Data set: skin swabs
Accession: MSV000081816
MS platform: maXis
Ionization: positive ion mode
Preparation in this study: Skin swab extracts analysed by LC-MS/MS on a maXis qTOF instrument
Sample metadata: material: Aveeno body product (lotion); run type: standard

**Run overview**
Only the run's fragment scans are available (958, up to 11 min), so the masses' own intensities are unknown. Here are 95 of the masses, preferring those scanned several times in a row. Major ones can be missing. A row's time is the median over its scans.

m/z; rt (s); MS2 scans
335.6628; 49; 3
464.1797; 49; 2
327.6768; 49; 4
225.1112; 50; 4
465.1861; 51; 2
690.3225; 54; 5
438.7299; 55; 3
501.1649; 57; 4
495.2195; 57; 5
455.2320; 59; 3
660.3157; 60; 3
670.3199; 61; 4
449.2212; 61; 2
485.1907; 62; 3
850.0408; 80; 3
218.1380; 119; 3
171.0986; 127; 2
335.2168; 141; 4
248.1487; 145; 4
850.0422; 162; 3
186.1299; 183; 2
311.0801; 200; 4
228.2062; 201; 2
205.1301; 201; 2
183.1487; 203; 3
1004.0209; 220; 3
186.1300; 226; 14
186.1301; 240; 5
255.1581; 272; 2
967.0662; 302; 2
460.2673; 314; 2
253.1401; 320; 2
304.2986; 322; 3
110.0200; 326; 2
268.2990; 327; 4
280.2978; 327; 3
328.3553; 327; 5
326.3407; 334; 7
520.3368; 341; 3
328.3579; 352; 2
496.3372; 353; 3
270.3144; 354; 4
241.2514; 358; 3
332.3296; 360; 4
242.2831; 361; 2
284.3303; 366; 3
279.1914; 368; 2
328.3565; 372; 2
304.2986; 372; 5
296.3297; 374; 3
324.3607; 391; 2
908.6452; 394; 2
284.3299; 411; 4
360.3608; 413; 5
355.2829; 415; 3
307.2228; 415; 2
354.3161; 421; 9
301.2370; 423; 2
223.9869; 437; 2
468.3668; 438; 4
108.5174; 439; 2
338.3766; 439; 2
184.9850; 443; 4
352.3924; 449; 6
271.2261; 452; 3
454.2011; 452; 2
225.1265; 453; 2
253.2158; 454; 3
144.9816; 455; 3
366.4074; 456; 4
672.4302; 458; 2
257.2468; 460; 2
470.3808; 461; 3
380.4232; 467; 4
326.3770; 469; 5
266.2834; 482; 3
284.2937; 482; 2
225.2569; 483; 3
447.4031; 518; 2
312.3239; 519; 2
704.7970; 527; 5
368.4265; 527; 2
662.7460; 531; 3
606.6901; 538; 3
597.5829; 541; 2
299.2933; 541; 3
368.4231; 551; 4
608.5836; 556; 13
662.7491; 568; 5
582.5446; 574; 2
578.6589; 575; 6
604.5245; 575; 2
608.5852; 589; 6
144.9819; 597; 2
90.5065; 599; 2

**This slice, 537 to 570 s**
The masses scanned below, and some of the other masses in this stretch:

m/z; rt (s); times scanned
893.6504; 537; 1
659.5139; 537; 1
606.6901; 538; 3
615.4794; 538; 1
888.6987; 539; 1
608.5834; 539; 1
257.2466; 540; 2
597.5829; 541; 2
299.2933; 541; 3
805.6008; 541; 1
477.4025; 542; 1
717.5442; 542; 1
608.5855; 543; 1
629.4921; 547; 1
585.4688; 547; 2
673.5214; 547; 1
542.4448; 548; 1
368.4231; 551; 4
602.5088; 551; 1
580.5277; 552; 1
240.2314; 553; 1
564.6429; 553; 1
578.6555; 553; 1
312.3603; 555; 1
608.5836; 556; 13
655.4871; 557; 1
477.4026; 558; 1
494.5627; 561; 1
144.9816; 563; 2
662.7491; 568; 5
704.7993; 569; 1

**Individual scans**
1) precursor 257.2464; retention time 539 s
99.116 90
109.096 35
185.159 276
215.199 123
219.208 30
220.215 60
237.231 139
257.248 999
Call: Composition C16H33O2+; not identified further. This scan alone may not settle the call.

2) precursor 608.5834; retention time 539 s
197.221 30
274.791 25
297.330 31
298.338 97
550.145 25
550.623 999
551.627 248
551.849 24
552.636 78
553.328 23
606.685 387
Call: Reads as inorganic or metal-containing ion. Confidence 0.80.

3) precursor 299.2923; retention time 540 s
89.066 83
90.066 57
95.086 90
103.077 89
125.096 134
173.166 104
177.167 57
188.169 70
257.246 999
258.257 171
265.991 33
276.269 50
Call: C19H39O2+; most likely C19H38O2 as [M+H]+. No structure assigned. Confidence 0.79. Likely class: Fatty Acyls.
Assigned peaks: 257.246 C16H33O2+ (loss of C3H6) | 125.096 C8H13O+ | 95.086 C7H11+
Ranked candidates for C19H38O2 [M+H]+: 38% Isopropyl palmitate, CCCCCCCCCCCCCCCC(=O)OC(C)C | 6% Methyl stearate, CCCCCCCCCCCCCCCCCC(=O)OC | 56% something else

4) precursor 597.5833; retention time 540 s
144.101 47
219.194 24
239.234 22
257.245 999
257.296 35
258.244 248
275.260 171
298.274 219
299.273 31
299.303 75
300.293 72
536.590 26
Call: Appears at about the same time as scan 3, and together they fit one molecule, C19H38O2, as [M+H]+ there and [2M+H]+ here. That would make the ion C38H77O4+.
Assigned peaks: 275.260 C16H35O3+ | 257.245 C16H33O2+
Ranked candidates for C19H38O2 [2M+H]+: 22% Isopropyl palmitate, CCCCCCCCCCCCCCCC(=O)OC(C)C | 78% something else

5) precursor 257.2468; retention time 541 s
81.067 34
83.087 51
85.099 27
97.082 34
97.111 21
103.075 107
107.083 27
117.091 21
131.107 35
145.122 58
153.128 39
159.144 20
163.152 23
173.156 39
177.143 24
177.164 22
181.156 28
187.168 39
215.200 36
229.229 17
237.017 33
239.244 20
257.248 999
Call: C16H33O2+; most likely C16H32O2 as [M+H]+. No structure assigned.

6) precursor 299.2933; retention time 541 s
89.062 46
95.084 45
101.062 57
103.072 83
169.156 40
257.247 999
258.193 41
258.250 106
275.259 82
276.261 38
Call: C19H39O2+; most likely C19H38O2 as [M+H]+. No structure assigned. Confidence 0.98.
Assigned peaks: 257.247 C16H33O2+ (loss of C3H6) | 95.084 C7H11+
Ranked candidates for C19H38O2 [M+H]+: 52% Isopropyl palmitate, CCCCCCCCCCCCCCCC(=O)OC(C)C | 5% Propyl palmitate, CCCCCCCCCCCCCCCC(=O)OCCC | 43% something else

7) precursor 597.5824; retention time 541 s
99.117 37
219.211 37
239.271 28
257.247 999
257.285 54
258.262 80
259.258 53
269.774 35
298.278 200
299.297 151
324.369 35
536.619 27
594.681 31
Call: Appears at about the same time as scan 3, and the two masses fit one molecule, C19H38O2, as [M+H]+ there and [2M+H]+ here. That would make the ion C38H77O4+.
Assigned peaks: 299.297 C19H39O2+ | 257.285 C17H37O+ | 257.247 C16H33O2+

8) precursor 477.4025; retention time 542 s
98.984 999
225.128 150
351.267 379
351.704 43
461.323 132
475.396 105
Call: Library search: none. Ranked ion formulas (unconfirmed): C27H58O4P+ 0.73; C32H54NaO+ 0.09. Top candidate: [M+H]+ of C27H57O4P. Under C27H58O4P+: assigned product ions: 351.267 C18H40O4P+, 98.984 H4O4P+.

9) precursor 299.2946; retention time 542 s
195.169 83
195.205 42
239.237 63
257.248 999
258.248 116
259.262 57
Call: C19H39O2+; most likely C19H38O2 as [M+H]+. No structure assigned. Confidence 0.97.
Assigned peaks: 259.262 C16H35O2+ (loss of C3H4) | 257.248 C16H33O2+ (loss of C3H6) | 239.237 C16H31O+ (loss of C3H8O)
Ranked candidates for C19H38O2 [M+H]+: 52% Isopropyl palmitate, CCCCCCCCCCCCCCCC(=O)OC(C)C | 5% Propyl palmitate, CCCCCCCCCCCCCCCC(=O)OCCC | 43% something else

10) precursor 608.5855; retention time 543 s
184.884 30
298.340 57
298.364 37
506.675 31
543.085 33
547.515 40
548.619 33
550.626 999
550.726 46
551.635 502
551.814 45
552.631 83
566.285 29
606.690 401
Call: Reads as inorganic or metal-containing ion. Confidence 0.80.

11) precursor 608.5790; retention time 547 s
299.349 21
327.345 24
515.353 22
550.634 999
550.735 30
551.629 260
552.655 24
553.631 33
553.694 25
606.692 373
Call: Reads as inorganic or metal-containing ion. Confidence 0.80.

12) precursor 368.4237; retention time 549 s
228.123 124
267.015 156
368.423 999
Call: Tentative composition C25H54N+. This scan alone may not settle the call.

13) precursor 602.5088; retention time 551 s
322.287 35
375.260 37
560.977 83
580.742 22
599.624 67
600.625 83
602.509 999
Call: Tentative composition C36H69NNaO4+. Another ion of the same compound would help confirm this.

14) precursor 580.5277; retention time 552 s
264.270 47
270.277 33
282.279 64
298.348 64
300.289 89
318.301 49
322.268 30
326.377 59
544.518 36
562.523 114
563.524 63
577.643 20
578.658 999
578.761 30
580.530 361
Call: Tentative composition C36H70NO4+.

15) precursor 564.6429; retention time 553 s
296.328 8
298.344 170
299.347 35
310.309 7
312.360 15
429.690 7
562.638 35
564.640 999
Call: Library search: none. Ranked ion formulas (unconfirmed): C39H82N+ 0.37.

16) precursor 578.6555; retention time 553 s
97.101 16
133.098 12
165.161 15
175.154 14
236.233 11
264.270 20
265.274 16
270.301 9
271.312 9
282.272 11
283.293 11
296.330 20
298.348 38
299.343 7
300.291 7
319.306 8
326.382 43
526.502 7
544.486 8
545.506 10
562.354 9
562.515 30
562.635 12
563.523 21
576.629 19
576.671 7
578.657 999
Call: Tentative composition C40H84N+. This scan alone may not settle the call.

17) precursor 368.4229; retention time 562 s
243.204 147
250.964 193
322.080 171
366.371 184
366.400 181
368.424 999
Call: Tentative composition C25H54N+.

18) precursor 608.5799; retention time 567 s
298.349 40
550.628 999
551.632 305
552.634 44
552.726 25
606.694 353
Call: Reads as inorganic or metal-containing ion. Confidence 0.80.

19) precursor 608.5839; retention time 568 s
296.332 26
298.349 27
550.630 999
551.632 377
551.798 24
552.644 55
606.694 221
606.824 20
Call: Reads as inorganic or metal-containing ion. Confidence 0.80.

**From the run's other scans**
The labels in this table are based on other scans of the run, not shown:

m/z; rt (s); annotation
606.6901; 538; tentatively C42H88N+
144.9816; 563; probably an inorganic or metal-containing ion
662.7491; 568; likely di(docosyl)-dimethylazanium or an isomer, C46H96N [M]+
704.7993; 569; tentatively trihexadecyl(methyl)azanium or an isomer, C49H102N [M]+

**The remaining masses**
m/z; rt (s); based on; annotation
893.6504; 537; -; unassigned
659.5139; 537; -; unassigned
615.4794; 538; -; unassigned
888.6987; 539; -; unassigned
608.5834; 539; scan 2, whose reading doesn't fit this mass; unassigned
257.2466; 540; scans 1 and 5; probably C16H32O2 [M+H]+
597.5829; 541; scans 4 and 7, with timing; probably [2M+H]+ of the molecule that gives 299.2933 (C19H38O2)
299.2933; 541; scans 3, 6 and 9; probably C19H38O2 [M+H]+
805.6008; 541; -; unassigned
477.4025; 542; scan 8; unassigned
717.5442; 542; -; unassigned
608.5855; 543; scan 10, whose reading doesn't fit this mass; unassigned
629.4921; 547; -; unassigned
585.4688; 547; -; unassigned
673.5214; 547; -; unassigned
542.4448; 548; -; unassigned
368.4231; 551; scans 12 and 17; tentatively C25H54N+
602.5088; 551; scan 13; tentatively C36H69NNaO4+
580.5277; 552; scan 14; tentatively C36H70NO4+
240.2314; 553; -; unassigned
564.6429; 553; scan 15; unassigned
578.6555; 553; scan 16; tentatively C40H84N+
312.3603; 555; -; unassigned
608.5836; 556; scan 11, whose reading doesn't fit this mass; unassigned
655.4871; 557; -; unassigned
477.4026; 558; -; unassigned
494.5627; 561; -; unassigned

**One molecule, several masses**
- At 541 s, 2 masses probably come from one molecule, C19H38O2: 299.2933 [M+H]+ and 597.5829 [2M+H]+.